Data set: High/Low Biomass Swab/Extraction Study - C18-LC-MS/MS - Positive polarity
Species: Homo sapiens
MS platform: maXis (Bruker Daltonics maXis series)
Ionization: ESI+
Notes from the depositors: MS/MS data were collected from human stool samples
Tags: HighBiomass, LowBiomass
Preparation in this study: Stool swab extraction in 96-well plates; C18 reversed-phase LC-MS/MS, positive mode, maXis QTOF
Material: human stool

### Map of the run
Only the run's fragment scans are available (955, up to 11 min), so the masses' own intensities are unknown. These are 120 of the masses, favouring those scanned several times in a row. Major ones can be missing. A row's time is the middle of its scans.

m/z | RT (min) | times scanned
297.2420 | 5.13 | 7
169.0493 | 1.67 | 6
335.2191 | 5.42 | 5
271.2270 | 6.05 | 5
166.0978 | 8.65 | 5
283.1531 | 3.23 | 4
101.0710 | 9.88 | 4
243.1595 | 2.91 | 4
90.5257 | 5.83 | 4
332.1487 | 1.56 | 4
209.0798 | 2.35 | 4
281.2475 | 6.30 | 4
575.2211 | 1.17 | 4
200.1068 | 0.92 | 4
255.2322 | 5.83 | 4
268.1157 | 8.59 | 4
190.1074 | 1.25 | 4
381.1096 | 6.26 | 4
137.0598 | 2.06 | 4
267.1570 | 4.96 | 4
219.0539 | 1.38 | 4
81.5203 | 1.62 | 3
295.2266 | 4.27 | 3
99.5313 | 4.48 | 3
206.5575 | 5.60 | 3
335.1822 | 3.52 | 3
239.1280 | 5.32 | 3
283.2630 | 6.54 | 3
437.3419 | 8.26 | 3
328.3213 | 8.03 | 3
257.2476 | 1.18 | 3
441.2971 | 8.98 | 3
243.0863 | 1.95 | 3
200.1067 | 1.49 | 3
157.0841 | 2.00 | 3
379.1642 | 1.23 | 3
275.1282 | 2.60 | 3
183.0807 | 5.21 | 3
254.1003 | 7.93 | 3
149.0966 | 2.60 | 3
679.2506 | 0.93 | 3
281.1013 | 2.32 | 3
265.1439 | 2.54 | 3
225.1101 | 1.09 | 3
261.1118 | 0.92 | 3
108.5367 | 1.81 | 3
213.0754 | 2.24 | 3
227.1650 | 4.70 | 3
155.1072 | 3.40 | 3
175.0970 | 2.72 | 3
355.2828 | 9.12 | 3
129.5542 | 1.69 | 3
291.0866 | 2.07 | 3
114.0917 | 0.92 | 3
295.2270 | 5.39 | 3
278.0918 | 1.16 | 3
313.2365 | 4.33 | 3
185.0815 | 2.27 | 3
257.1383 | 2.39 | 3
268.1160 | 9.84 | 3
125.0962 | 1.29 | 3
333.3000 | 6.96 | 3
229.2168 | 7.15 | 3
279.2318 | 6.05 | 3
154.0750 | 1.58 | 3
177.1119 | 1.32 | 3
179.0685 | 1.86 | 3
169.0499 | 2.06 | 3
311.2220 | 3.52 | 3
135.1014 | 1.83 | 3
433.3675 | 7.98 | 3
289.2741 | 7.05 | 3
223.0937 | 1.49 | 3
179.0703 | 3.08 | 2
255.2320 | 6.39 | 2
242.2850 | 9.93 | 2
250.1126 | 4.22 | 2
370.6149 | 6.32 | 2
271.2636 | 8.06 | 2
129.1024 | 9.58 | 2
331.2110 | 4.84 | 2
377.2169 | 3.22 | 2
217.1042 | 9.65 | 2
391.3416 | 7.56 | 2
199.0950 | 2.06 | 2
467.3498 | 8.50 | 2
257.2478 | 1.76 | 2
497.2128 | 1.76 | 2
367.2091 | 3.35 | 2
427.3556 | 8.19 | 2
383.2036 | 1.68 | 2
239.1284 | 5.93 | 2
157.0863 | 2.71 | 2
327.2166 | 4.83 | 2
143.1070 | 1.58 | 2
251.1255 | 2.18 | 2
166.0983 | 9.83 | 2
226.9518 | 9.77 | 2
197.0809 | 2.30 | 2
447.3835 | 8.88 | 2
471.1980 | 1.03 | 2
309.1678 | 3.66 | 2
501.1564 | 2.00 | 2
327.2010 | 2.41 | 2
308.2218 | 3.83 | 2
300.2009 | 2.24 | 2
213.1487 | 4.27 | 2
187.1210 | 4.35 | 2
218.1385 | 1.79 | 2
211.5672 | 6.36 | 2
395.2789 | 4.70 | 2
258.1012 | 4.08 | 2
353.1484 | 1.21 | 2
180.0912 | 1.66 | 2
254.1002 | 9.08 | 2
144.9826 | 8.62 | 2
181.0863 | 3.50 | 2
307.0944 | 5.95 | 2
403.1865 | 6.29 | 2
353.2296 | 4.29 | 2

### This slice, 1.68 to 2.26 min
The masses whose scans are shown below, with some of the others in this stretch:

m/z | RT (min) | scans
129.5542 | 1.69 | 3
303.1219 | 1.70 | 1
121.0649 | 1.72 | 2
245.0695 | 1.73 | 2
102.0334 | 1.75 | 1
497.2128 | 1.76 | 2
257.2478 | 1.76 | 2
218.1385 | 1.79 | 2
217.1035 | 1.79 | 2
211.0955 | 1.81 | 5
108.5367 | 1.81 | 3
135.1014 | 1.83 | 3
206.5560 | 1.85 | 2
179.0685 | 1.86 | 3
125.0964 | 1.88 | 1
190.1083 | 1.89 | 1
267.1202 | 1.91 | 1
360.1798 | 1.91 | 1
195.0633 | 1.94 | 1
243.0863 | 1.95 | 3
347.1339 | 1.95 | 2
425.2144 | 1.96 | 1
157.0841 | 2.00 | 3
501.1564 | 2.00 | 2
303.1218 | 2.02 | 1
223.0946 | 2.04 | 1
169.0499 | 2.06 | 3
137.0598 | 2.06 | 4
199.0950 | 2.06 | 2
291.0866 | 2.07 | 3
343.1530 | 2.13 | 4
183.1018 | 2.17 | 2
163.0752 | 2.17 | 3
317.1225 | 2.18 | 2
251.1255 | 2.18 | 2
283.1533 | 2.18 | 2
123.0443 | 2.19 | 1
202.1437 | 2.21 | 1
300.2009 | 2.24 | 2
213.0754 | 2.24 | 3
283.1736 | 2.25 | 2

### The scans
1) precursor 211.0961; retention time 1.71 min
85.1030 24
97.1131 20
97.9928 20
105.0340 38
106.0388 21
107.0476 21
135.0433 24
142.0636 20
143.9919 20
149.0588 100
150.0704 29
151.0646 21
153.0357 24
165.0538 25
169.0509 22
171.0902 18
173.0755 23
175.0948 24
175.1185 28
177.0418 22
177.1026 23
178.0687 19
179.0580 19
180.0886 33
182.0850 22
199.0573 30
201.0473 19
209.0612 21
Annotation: Best ion formula, uncertain: C11H15O4+. Much of the strong signal is not assigned to this ion.

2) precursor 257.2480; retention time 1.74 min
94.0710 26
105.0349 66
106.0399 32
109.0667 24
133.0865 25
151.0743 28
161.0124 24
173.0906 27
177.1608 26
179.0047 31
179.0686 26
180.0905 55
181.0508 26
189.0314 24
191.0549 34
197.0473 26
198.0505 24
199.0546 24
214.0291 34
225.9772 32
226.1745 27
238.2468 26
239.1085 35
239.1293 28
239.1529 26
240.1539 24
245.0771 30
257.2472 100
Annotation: Best ion formula, uncertain: C16H33O2+. Much of the strong signal is not assigned to this ion.

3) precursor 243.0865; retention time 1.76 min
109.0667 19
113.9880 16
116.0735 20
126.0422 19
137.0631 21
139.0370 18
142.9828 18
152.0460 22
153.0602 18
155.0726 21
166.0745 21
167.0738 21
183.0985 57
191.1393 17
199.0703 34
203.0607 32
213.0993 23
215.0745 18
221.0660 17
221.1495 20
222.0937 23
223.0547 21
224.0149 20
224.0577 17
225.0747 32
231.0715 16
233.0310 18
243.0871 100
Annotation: Best ion formula, uncertain: C11H15O6+. This scan alone may not settle the call. Much of the strong signal is not assigned to this ion.

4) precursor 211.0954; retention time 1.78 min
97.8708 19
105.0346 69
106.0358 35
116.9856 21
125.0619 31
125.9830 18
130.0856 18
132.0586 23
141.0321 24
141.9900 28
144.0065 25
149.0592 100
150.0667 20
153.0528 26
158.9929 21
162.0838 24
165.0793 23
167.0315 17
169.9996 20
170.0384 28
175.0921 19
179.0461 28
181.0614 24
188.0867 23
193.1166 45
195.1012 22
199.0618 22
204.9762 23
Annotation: Best ion formula, uncertain: C11H15O4+. This scan alone may not settle the call. Much of the strong signal is not assigned to this ion.

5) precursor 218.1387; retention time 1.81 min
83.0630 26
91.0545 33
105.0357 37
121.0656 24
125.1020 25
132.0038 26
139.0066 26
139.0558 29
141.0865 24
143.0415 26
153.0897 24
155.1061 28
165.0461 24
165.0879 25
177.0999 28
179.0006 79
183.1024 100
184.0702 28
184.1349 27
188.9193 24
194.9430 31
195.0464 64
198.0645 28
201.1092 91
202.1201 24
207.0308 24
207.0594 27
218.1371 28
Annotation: Ion formula C10H20NO4+; adduct and structure open. Much of the strong signal is not assigned to this ion.

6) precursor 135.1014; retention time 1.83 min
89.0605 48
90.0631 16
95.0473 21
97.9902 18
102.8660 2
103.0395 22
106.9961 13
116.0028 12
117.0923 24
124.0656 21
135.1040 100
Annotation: Losses from the precursor: C2H6O to 89.0605. Small ions: 117.0923 C6H13O2+, 89.0605 C4H9O2+.

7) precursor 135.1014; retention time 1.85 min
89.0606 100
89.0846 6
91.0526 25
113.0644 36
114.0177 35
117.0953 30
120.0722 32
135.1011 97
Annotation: Ion C6H15O3+, likely [M+H]+ of C6H14O3; structure open.

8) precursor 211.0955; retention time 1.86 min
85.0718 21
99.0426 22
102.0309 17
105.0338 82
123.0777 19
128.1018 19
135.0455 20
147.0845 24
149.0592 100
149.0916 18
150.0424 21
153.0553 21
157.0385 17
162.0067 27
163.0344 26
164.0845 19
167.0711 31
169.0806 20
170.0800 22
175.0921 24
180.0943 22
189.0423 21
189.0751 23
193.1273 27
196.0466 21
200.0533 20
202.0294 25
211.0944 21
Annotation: Best ion formula, uncertain: C11H15O4+. This scan alone may not settle the call. Much of the strong signal is not assigned to this ion.

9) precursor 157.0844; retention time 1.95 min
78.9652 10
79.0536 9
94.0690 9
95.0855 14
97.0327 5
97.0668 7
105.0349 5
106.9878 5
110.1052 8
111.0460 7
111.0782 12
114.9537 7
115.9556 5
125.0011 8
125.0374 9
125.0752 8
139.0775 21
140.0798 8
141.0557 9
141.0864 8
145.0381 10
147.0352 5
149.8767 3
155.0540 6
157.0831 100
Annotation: Best ion formula, uncertain: C6H14NaO3+. Another ion of the same compound would help confirm this.

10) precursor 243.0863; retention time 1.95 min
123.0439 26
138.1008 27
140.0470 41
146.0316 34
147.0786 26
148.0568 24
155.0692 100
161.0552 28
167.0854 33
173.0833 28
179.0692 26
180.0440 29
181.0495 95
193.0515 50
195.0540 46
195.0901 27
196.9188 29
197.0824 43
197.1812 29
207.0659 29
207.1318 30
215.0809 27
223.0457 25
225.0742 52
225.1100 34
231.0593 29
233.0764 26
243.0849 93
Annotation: Ion formula C11H15O6+; adduct and structure open. Much of the strong signal is not assigned to this ion.

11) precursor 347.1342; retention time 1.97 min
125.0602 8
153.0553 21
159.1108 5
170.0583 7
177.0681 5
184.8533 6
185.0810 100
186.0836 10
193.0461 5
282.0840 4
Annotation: Ion C15H23O9+, likely [M+H]+ of C15H22O9; structure open. (p = 0.97).
Peak formulas, by exact mass:
- m/z 185.0810 C9H13O4+
- m/z 153.0553 C8H9O3+
- m/z 125.0602 C7H9O2+

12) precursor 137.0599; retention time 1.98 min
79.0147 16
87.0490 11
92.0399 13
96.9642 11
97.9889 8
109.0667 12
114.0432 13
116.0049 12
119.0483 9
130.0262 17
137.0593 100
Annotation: Ion C8H9O2+, likely [M+H]+ of C8H8O2; structure open.

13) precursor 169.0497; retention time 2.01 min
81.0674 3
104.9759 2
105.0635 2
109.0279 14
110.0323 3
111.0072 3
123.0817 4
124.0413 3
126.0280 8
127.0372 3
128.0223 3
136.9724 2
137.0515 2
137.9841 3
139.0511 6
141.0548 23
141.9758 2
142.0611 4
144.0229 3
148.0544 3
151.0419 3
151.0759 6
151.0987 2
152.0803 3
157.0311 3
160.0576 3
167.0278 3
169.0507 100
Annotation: Ion C8H9O4+, likely [M+H]+ of C8H8O4; structure open.

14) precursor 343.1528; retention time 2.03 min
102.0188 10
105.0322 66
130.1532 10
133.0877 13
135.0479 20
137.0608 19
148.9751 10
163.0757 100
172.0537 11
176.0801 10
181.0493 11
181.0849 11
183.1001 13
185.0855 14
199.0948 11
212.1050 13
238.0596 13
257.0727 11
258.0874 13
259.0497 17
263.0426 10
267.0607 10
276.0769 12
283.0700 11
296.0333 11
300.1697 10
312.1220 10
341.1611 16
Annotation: [M+H]+ of C20H22O5; a weak lead is Di(propylene glycol) dibenzoate, CC(COCC(C)OC(=O)c1ccccc1)OC(=O)c1ccccc1 or something close to it. This scan alone may not settle the call. (p = 0.67).
Possible structures for C20H22O5 [M+H]+ (probability):
- 44% Di(propylene glycol) dibenzoate, CC(COCC(C)OC(=O)c1ccccc1)OC(=O)c1ccccc1
- 8% 2-(2-benzoyloxypropoxy)propyl benzoate, CC(COC(=O)c1ccccc1)OCC(C)OC(=O)c1ccccc1
- 6% 3-(3-benzoyloxypropoxy)propyl benzoate, O=C(OCCCOCCCOC(=O)c1ccccc1)c1ccccc1
- 42% not listed
Peak formulas, by exact mass:
- m/z 199.0948 C10H15O4+
- m/z 183.1001 C10H15O3+
- m/z 181.0849 C10H13O3+
- m/z 181.0493 C9H9O4+
- m/z 163.0757 C10H11O2+
- m/z 137.0608 C8H9O2+
- m/z 105.0322 C7H5O+

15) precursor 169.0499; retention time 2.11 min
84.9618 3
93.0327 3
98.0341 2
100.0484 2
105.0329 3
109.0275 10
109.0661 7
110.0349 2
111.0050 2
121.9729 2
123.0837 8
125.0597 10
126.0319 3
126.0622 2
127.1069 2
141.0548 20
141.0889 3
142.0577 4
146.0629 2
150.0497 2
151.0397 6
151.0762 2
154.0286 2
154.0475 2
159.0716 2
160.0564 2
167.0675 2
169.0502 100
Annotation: Ion formula C8H9O4+; adduct and structure open. (p = 0.98).
Peak formulas, by exact mass:
- m/z 169.0502 C8H9O4+ precursor
- m/z 151.0397 C8H7O3+
- m/z 141.0548 C7H9O3+
- m/z 125.0597 C7H9O2+
- m/z 109.0275 C6H5O2+
- m/z 105.0329 C7H5O+
- m/z 93.0327 C6H5O+

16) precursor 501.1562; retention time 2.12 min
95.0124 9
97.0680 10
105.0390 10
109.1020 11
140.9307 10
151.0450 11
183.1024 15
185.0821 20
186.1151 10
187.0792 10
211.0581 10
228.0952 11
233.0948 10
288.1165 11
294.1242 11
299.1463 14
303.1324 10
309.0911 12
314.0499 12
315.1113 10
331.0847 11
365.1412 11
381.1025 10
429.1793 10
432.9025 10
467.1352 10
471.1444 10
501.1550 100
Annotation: Best ion formula, uncertain: C20H30NaO13+. Another ion of the same compound would help confirm this. (p = 0.71).
Peak formulas, by exact mass:
- m/z 501.1550 C20H30NaO13+ precursor
- m/z 471.1444 C19H28NaO12+
- m/z 211.0581 C8H12NaO5+
- m/z 185.0821 C9H13O4+
- m/z 183.1024 C10H15O3+
- m/z 109.1020 C8H13+
- m/z 95.0124 C5H3O2+

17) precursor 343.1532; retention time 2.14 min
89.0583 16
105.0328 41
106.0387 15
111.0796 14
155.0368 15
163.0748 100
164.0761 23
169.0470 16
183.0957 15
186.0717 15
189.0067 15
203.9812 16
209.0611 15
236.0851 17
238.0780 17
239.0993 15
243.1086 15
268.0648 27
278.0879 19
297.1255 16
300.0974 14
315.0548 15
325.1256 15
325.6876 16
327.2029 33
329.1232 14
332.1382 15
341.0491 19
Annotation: Ion formula C20H23O5+; adduct and structure open. This scan alone may not settle the call. Much of the strong signal is not assigned to this ion.

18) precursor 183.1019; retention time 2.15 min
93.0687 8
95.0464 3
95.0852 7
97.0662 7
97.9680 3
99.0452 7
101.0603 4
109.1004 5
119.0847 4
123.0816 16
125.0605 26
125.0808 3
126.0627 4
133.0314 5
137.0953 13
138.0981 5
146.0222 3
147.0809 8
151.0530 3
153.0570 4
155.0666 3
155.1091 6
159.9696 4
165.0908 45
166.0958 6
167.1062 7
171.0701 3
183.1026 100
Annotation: Ion formula C10H15O3+; adduct and structure open. (p = 1.00).
Peak formulas, by exact mass:
- m/z 183.1026 C10H15O3+ precursor
- m/z 165.0908 C10H13O2+
- m/z 147.0809 C10H11O+
- m/z 137.0953 C9H13O+
- m/z 125.0605 C7H9O2+
- m/z 123.0816 C8H11O+
- m/z 119.0847 C9H11+
- m/z 109.1004 C8H13+
- m/z 101.0603 C5H9O2+
- m/z 99.0452 C5H7O2+
- m/z 97.0662 C6H9O+
- m/z 95.0852 C7H11+
- m/z 93.0687 C7H9+

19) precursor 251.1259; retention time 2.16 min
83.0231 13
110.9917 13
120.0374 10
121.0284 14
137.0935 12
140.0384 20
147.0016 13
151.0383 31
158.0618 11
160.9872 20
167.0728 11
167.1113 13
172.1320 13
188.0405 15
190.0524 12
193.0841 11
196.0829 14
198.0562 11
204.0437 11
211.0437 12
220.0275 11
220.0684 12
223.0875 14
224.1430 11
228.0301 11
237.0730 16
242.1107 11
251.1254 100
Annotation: Best ion formula, uncertain: C12H20NaO4+. Another ion of the same compound would help confirm this. Much of the strong signal is not assigned to this ion.

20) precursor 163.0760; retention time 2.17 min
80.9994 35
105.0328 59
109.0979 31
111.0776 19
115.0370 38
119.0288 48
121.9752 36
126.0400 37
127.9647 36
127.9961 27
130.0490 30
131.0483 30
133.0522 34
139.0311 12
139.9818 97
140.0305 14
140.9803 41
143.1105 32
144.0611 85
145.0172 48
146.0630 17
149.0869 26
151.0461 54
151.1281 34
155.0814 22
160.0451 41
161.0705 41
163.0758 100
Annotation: Best ion formula, uncertain: C10H11O2+. This scan alone may not settle the call. Much of the strong signal is not assigned to this ion.

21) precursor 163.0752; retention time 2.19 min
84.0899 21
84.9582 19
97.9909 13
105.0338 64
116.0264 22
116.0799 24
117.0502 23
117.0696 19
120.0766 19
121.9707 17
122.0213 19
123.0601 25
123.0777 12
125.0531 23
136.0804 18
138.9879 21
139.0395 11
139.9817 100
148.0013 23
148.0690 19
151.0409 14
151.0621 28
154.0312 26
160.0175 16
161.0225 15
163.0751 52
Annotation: Best ion formula, uncertain: C10H11O2+. This scan alone may not settle the call. Much of the strong signal is not assigned to this ion.

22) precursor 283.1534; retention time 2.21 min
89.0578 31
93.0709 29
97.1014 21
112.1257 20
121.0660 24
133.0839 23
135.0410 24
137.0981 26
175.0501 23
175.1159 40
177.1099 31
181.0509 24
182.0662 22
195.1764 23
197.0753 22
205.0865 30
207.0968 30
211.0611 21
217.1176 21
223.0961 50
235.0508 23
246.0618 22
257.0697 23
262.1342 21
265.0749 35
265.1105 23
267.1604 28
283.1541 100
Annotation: Best ion formula, uncertain: C15H23O5+. This scan alone may not settle the call. Much of the strong signal is not assigned to this ion.

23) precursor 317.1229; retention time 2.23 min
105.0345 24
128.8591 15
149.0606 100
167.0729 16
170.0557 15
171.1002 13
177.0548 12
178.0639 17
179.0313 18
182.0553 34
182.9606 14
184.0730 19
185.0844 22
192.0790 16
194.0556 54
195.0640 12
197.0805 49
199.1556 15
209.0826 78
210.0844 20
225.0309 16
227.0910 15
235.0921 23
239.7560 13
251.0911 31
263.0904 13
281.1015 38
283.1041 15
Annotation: Ion C14H21O8+, likely [M+H]+ of C14H20O8; structure open. (p = 0.82).
Peak formulas, by exact mass:
- m/z 281.1015 C14H17O6+
- m/z 263.0904 C14H15O5+
- m/z 251.0911 C13H15O5+
- m/z 227.0910 C11H15O5+
- m/z 209.0826 C11H13O4+
- m/z 197.0805 C10H13O4+
- m/z 195.0640 C10H11O4+
- m/z 171.1002 C9H15O3+
- m/z 149.0606 C9H9O2+
- m/z 105.0345 C7H5O+

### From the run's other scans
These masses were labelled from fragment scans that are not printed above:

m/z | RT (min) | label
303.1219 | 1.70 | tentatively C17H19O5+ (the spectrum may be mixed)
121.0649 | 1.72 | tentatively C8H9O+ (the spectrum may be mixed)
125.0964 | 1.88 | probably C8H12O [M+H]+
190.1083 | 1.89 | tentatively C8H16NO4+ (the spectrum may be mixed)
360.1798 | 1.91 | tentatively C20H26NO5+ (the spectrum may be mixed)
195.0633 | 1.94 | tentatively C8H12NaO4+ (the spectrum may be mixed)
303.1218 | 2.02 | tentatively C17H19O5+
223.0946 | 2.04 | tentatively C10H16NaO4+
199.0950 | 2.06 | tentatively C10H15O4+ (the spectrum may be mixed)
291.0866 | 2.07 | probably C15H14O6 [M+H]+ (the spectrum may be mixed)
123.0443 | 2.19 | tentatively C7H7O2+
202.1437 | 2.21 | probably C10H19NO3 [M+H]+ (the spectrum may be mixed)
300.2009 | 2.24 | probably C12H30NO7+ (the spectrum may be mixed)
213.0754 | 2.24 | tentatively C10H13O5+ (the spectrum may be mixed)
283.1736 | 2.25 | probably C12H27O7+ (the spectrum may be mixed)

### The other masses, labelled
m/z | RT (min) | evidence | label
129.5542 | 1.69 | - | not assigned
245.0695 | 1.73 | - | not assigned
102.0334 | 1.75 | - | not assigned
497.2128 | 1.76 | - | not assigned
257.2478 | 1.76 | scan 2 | tentatively C16H33O2+ (the spectrum may be mixed)
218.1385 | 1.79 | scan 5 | probably C10H20NO4+ (the spectrum may be mixed)
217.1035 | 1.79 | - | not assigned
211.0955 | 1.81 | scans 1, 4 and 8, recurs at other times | tentatively C11H15O4+ (the spectrum may be mixed) (perhaps background, or a peak's tail)
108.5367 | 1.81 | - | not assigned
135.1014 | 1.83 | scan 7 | probably C6H14O3 [M+H]+
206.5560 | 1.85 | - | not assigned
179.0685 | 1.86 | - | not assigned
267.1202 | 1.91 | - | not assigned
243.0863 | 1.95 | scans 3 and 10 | tentatively C11H15O6+ (the spectrum may be mixed)
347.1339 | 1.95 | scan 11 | probably C15H22O9 [M+H]+
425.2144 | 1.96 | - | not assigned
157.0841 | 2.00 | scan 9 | tentatively C6H14NaO3+
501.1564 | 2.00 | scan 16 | tentatively C20H30NaO13+
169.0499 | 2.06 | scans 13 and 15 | probably C8H8O4 [M+H]+
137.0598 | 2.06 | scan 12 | probably C8H8O2 [M+H]+
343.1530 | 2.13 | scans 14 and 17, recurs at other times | tentatively Di(propylene glycol) dibenzoate or an isomer, C20H22O5 [M+H]+, usually a lab contaminant (perhaps background, or a peak's tail)
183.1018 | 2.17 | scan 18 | C10H15O3+
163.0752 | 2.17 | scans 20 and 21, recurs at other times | tentatively C10H11O2+ (the spectrum may be mixed) (perhaps background, or a peak's tail)
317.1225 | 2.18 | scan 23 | probably C14H20O8 [M+H]+
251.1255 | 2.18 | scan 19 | tentatively C12H20NaO4+ (the spectrum may be mixed)
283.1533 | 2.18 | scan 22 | tentatively C15H23O5+ (the spectrum may be mixed)